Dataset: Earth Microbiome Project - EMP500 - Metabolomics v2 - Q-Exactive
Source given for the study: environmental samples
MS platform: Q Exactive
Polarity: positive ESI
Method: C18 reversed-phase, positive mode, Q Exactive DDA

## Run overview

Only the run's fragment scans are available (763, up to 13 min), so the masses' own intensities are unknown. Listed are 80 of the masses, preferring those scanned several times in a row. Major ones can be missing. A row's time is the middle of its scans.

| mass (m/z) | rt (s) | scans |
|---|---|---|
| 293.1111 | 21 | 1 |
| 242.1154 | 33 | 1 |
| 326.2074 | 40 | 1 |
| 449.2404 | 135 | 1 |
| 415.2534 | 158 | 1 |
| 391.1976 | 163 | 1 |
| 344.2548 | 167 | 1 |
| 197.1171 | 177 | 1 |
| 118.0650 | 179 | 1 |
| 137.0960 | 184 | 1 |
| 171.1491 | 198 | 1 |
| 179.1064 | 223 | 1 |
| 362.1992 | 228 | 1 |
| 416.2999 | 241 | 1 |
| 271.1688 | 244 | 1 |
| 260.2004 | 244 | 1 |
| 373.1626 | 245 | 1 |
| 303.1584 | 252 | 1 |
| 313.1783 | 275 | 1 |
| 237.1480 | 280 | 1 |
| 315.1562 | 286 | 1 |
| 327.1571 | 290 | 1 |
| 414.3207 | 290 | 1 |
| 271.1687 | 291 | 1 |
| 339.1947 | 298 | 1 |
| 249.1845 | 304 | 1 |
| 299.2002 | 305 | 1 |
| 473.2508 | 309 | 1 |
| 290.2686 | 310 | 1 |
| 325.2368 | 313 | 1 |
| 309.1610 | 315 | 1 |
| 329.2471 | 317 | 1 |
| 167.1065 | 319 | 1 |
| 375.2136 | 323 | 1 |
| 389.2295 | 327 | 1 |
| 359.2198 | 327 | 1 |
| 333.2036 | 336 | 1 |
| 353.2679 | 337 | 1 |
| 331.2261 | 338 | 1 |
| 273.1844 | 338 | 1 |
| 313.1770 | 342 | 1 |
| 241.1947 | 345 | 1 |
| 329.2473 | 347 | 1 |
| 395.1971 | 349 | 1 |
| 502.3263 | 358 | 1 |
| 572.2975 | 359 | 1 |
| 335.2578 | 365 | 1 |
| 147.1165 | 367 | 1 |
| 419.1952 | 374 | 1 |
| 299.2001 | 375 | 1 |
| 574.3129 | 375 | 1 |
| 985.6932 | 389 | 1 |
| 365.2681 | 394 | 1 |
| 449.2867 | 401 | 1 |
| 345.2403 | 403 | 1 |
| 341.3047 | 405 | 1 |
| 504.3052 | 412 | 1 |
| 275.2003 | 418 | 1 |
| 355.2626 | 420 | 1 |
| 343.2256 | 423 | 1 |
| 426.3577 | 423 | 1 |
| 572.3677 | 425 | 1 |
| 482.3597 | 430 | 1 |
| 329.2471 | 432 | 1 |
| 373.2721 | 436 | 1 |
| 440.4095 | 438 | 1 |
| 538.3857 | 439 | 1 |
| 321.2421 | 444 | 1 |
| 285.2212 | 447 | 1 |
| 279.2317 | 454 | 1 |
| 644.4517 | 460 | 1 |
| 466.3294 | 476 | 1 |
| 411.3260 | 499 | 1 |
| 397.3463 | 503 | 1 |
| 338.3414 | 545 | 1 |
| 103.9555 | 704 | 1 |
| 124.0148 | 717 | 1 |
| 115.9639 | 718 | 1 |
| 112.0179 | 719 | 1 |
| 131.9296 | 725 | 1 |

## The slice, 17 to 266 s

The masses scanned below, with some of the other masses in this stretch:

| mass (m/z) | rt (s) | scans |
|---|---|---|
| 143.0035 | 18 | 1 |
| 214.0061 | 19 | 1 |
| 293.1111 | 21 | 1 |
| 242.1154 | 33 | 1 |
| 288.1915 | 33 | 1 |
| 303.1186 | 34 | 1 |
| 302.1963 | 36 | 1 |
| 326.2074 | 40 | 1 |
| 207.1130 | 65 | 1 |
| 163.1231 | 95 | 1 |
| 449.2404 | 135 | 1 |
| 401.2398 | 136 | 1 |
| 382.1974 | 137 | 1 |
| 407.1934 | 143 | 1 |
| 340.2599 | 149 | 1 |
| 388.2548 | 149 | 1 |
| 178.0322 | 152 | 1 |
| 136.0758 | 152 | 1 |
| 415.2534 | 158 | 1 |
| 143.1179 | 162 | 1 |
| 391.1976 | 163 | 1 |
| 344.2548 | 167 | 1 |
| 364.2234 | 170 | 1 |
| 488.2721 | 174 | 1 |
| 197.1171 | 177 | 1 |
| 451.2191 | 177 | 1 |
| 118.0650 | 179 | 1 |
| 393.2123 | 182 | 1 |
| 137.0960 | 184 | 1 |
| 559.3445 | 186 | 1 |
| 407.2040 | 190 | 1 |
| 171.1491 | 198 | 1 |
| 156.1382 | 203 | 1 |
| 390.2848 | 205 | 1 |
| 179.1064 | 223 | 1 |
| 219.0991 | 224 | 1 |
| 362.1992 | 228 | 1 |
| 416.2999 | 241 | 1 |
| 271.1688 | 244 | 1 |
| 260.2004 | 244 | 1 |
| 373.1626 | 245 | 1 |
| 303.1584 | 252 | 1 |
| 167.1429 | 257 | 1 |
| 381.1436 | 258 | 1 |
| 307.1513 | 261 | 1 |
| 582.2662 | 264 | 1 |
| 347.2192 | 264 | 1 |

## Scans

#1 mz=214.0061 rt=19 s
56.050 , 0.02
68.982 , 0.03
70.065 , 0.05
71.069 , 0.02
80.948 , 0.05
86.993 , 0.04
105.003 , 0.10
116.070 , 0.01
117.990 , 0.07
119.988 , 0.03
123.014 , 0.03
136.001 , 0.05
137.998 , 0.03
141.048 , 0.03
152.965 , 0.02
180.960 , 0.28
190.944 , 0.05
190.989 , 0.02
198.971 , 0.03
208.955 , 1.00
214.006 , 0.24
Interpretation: Likely inorganic or metal-containing ion.

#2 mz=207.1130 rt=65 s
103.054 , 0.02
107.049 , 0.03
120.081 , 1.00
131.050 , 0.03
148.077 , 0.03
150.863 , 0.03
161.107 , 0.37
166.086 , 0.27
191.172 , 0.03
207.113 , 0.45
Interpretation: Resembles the [M+H]+ spectrum of N-acetylphenylalanine (CC(=O)NC(Cc1ccccc1)C(=O)O, m/z 208.0968); the precursor differs by +HN -O. 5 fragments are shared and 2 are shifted. So [M+H]+ of C11H14N2O2. Likely change: O replaced by NH (such as acid to amide). The formula is firmer than the structure.
Peaks:
207.113 = C11H15N2O2+ (precursor)
166.086 = C9H12NO2+ (C2H3N lost)
161.107 = C10H13N2+ (CH2O2 lost)
131.050 = C9H7O+ (C2H8N2O lost)
120.081 = C8H10N+ (C3H5NO2 lost)
107.049 = C7H7O+
103.054 = C8H7+

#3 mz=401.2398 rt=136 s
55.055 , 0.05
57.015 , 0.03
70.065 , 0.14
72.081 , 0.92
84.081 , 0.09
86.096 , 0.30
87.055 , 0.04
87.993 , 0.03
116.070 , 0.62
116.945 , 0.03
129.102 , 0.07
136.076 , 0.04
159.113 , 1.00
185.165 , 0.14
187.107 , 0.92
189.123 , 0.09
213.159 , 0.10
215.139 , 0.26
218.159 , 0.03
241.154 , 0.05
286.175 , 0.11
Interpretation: Ion C18H33N4O6+, likely [M+H]+ of C18H32N4O6; structure open.
Peaks:
286.175 = C13H24N3O4+
241.154 = C12H21N2O3+
215.139 = C10H19N2O3+
213.159 = C11H21N2O2+
189.123 = C8H17N2O3+
187.107 = C8H15N2O3+
185.165 = C10H21N2O+
159.113 = C7H15N2O2+
136.076 = C8H10NO+
129.102 = C6H13N2O+
116.070 = C5H10NO2+
86.096 = C5H12N+
84.081 = C5H10N+
72.081 = C4H10N+
70.065 = C4H8N+
55.055 = C4H7+

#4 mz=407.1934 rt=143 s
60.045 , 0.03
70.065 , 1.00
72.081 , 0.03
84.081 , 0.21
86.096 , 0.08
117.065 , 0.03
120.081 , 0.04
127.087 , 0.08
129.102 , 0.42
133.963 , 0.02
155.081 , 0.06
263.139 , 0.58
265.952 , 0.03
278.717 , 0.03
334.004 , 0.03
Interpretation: Ion C19H27N4O6+, likely [M+H]+ of C19H26N4O6; structure open. Class: Polypeptides.
Peaks:
263.139 = C14H19N2O3+
155.081 = C7H11N2O2+
129.102 = C6H13N2O+
127.087 = C6H11N2O+
120.081 = C8H10N+
86.096 = C5H12N+
84.081 = C5H10N+
70.065 = C4H8N+
Possible structures for C19H26N4O6 [M+H]+ (probability):
NC(CO)C(=O)NCC(=O)N1CCCC1C(=O)NC(Cc1ccccc1)C(=O)O (in silico), p=0.15
not listed, p=0.85

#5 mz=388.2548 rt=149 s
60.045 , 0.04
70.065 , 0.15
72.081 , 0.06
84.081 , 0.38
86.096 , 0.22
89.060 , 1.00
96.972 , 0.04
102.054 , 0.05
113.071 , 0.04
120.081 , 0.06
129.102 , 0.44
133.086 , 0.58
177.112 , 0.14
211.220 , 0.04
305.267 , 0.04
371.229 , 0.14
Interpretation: Ion formula C16H38NO9+; adduct and structure open. Class: Organooxygen compounds.
Peaks:
177.112 = C8H17O4+
133.086 = C6H13O3+
89.060 = C4H9O2+

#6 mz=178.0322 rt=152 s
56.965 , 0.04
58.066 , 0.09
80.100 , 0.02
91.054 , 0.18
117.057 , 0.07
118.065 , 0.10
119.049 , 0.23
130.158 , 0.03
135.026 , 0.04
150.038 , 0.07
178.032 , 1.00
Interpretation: Ion formula probably C9H8NOS+.
Peaks:
178.032 = C9H8NOS+ (precursor)
150.038 = C8H8NS+ (CO lost)
135.026 = C8H7S+ (HNCO lost)
119.049 = C8H7O+ (CHNS lost)
118.065 = C8H8N+ (COS lost)
117.057 = C8H7N+•
91.054 = C7H7+ (C2HNOS lost)

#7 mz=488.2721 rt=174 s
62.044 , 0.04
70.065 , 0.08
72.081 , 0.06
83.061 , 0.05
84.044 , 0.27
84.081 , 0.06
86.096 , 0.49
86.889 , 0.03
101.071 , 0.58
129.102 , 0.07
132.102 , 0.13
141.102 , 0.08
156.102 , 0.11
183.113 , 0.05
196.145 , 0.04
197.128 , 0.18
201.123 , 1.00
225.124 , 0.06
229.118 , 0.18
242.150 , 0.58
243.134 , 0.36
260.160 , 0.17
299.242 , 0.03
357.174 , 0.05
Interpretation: Ion C21H38N5O8+, likely [M+H]+ of C21H37N5O8; structure open.
Peaks:
260.160 = C11H22N3O4+
243.134 = C11H19N2O4+
242.150 = C11H20N3O3+
229.118 = C10H17N2O4+
225.124 = C11H17N2O3+
201.123 = C9H17N2O3+
197.128 = C10H17N2O2+
196.145 = C10H18N3O+
183.113 = C9H15N2O2+
156.102 = C8H14NO2+
141.102 = C7H13N2O+
132.102 = C6H14NO2+
129.102 = C6H13N2O+
101.071 = C4H9N2O+
86.096 = C5H12N+
84.081 = C5H10N+
84.044 = C4H6NO+
83.061 = C4H7N2+
72.081 = C4H10N+
70.065 = C4H8N+

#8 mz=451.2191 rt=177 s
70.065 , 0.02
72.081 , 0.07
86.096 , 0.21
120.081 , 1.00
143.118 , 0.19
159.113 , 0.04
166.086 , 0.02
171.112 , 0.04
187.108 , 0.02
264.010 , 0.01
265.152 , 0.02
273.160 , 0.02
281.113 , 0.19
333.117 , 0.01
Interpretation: Ion C21H31N4O7+, likely [M+H]+ of C21H30N4O7; structure open. Class: Polypeptides.
Peaks:
281.113 = C13H17N2O5+
171.112 = C8H15N2O2+
159.113 = C7H15N2O2+
143.118 = C7H15N2O+
120.081 = C8H10N+
86.096 = C5H12N+
72.081 = C4H10N+

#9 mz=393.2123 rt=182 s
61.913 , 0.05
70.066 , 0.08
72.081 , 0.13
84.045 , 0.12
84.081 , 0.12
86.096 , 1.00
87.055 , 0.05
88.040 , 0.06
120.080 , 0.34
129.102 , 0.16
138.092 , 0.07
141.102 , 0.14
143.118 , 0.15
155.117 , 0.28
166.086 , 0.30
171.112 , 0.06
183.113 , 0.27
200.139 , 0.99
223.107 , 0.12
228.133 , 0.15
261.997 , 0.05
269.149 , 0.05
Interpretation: Tentatively Asn-Ile-Phe, CCC(C)C(NC(=O)C(N)CC(N)=O)C(=O)NC(Cc1ccccc1)C(=O)O or a related isomer (C19H28N4O5, [M+H]+). Class: Polypeptides.
Peaks:
269.149 = C13H21N2O4+
228.133 = C10H18N3O3+
223.107 = C11H15N2O3+
200.139 = C9H18N3O2+
183.113 = C9H15N2O2+
171.112 = C8H15N2O2+
166.086 = C9H12NO2+
155.117 = C8H15N2O+
143.118 = C7H15N2O+
141.102 = C7H13N2O+
138.092 = C8H12NO+
129.102 = C6H13N2O+
120.080 = C8H10N+
88.040 = C3H6NO2+
87.055 = C3H7N2O+
86.096 = C5H12N+
84.081 = C5H10N+
84.045 = C4H6NO+
72.081 = C4H10N+
70.066 = C4H8N+
Possible structures for C19H28N4O5 [M+H]+ (probability):
Asn-Ile-Phe, CCC(C)C(NC(=O)C(N)CC(N)=O)C(=O)NC(Cc1ccccc1)C(=O)O, p=0.10
Asn-Leu-Phe, CC(C)CC(NC(=O)C(N)CC(N)=O)C(=O)NC(Cc1ccccc1)C(=O)O, p=0.08
not listed, p=0.82

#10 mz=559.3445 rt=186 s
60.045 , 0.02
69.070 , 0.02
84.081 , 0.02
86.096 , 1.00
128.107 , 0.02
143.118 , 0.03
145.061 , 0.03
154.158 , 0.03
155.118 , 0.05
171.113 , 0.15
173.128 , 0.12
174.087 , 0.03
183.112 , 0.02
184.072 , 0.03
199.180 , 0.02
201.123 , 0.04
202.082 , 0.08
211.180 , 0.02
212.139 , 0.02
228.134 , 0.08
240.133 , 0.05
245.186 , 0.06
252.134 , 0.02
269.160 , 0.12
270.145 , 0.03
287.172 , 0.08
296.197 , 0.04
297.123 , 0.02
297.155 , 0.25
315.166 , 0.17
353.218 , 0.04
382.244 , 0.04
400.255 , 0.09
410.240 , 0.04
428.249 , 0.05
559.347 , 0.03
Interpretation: Ion C25H47N6O8+, likely [M+H]+ of C25H46N6O8; structure open. Class: Carboxylic acids and derivatives.
Peaks:
559.347 = C25H47N6O8+ (precursor)
428.249 = C19H34N5O6+
400.255 = C18H34N5O5+
315.166 = C13H23N4O5+
269.160 = C12H21N4O3+
245.186 = C12H25N2O3+
228.134 = C10H18N3O3+
202.082 = C7H12N3O4+
201.123 = C9H17N2O3+
173.128 = C8H17N2O2+
171.113 = C8H15N2O2+
155.118 = C8H15N2O+
86.096 = C5H12N+

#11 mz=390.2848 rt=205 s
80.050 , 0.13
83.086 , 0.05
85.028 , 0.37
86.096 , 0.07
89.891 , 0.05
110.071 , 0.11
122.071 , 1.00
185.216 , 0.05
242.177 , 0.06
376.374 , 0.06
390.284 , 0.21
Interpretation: By mass alone: 122.071 C6H8N3+, 110.071 C5H8N3+, 86.096 C5H12N+, 85.028 C4H5O2+, 83.086 C6H11+, 80.050 C5H6N+. No confident formula. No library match.

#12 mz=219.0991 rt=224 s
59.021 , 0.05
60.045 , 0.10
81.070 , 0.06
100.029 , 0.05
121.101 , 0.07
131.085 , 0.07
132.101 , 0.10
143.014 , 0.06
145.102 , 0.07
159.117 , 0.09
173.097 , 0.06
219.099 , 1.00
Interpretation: Ion formula C11H16NaO3+; adduct and structure open. This ion alone may not settle the call.

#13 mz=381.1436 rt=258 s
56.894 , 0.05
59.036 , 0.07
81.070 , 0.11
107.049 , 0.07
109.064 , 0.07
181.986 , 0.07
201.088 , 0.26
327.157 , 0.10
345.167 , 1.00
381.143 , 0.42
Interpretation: Ion formula probably C18H27ClNaO5+.
Peaks:
381.143 = C18H27ClNaO5+ (precursor)
345.167 = C18H26NaO5+ (HCl lost)
201.088 = C11H14NaO2+
109.064 = C7H9O+
107.049 = C7H7O+
81.070 = C6H9+
Possible structures for C18H27ClO5 [M+Na]+ (probability):
CC1CC(C)(O)CC2C(O)C(Cl)C(C)C(O)(C=CC=CC(=O)O)C12, p=0.11
not listed, p=0.89

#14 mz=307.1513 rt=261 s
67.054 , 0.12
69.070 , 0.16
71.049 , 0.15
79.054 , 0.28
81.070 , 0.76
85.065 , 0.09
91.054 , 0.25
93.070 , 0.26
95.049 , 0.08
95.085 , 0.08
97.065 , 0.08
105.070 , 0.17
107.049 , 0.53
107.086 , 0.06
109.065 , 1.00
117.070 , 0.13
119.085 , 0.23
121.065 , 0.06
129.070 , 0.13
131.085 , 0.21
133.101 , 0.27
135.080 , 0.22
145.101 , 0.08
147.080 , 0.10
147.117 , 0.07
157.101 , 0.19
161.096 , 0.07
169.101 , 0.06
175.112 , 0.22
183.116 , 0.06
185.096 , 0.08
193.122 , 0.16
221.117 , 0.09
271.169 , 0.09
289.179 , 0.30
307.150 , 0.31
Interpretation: Ion C15H24NaO5+, likely [M+Na]+ of C15H24O5; structure open.
Peaks:
307.150 = C15H24NaO5+ (precursor)
221.117 = C13H17O3+
193.122 = C12H17O2+
185.096 = C13H13O+
183.116 = C14H15+
175.112 = C12H15O+
169.101 = C13H13+
161.096 = C11H13O+
157.101 = C12H13+
147.117 = C11H15+
147.080 = C10H11O+
145.101 = C11H13+
135.080 = C9H11O+
133.101 = C10H13+
131.085 = C10H11+
129.070 = C10H9+
121.065 = C8H9O+
119.085 = C9H11+
117.070 = C9H9+
109.065 = C7H9O+
107.086 = C8H11+
107.049 = C7H7O+
105.070 = C8H9+
97.065 = C6H9O+
95.085 = C7H11+
95.049 = C6H7O+
93.070 = C7H9+
91.054 = C7H7+
85.065 = C5H9O+
81.070 = C6H9+
79.054 = C6H7+
71.049 = C4H7O+
69.070 = C5H9+
67.054 = C5H7+

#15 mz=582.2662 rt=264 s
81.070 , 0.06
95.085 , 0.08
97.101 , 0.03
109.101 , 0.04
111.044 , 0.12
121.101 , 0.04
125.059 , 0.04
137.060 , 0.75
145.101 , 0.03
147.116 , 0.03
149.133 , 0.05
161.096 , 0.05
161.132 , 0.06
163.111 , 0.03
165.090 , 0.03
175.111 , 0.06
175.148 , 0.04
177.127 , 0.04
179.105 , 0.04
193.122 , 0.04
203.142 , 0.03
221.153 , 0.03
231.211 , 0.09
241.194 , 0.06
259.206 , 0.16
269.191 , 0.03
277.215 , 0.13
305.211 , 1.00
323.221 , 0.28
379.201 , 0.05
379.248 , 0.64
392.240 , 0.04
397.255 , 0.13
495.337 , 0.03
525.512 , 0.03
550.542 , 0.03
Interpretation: By mass alone: 161.132 C12H17+, 111.044 C6H7O2+, 95.085 C7H11+, 81.070 C6H9+. No confident formula. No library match.

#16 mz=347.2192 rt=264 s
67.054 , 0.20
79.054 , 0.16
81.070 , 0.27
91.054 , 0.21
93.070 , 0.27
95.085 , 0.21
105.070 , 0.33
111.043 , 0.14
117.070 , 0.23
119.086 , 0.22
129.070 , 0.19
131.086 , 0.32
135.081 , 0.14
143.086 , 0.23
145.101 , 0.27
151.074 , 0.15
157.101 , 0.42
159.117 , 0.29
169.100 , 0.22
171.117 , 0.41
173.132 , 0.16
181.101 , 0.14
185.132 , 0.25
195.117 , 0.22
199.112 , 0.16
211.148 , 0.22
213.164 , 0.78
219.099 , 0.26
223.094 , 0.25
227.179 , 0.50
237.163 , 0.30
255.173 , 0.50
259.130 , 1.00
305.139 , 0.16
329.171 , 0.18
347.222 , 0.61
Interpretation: By mass alone: 145.101 C11H13+, 143.086 C11H11+, 135.081 C9H11O+, 131.086 C10H11+, 129.070 C10H9+, 119.086 C9H11+, 117.070 C9H9+, 105.070 C8H9+, 95.085 C7H11+, 93.070 C7H9+, 91.054 C7H7+, 81.070 C6H9+, 79.054 C6H7+, 67.054 C5H7+. Formula candidates: C19H32NaO4+, score 0.46. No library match.

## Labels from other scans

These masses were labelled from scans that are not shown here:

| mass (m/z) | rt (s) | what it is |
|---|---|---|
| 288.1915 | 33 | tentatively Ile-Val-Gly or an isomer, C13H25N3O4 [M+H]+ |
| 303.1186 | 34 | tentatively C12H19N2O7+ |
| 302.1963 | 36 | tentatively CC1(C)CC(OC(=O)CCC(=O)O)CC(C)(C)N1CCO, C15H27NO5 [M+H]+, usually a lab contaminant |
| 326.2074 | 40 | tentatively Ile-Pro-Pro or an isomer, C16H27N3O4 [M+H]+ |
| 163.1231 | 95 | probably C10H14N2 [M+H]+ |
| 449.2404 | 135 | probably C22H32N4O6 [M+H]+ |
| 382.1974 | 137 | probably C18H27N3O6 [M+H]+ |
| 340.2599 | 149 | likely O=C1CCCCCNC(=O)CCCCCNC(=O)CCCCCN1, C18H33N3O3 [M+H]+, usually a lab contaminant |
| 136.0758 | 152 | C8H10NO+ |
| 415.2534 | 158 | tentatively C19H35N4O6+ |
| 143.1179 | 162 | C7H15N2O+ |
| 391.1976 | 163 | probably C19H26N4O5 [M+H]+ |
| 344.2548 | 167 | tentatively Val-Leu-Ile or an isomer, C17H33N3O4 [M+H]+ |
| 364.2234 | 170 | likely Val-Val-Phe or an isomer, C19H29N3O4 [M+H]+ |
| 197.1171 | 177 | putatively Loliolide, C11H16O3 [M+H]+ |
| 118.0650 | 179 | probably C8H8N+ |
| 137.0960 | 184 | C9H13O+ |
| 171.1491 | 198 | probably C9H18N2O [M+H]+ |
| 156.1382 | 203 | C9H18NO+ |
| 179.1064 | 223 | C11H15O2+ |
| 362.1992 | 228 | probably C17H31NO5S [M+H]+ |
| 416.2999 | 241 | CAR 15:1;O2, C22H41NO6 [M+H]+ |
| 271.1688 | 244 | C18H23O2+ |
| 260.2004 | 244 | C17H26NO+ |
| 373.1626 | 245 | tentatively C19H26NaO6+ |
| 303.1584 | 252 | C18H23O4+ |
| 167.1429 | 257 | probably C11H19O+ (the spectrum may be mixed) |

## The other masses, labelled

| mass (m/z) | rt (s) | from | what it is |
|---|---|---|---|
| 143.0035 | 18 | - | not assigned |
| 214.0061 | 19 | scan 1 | probably an inorganic or metal-containing ion |
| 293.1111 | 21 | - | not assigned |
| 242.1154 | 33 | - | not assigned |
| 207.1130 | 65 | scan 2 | probably C11H14N2O2 [M+H]+ |
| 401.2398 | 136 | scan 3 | probably C18H32N4O6 [M+H]+ |
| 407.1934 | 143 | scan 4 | probably C19H26N4O6 [M+H]+ |
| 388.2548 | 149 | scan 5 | C16H38NO9+ |
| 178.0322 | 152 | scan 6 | tentatively C9H8NOS+ |
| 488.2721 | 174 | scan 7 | probably C21H37N5O8 [M+H]+ |
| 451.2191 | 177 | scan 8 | probably C21H30N4O7 [M+H]+ |
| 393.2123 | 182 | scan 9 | tentatively Asn-Ile-Phe or an isomer, C19H28N4O5 [M+H]+ |
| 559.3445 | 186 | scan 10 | probably C25H46N6O8 [M+H]+ |
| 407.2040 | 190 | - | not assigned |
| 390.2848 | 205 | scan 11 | not assigned |
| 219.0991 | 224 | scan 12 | probably C11H16NaO3+ |
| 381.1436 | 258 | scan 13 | tentatively C18H27ClNaO5+ |
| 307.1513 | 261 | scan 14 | probably C15H24O5 [M+Na]+ |
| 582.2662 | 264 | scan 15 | not assigned |
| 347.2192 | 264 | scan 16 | not assigned |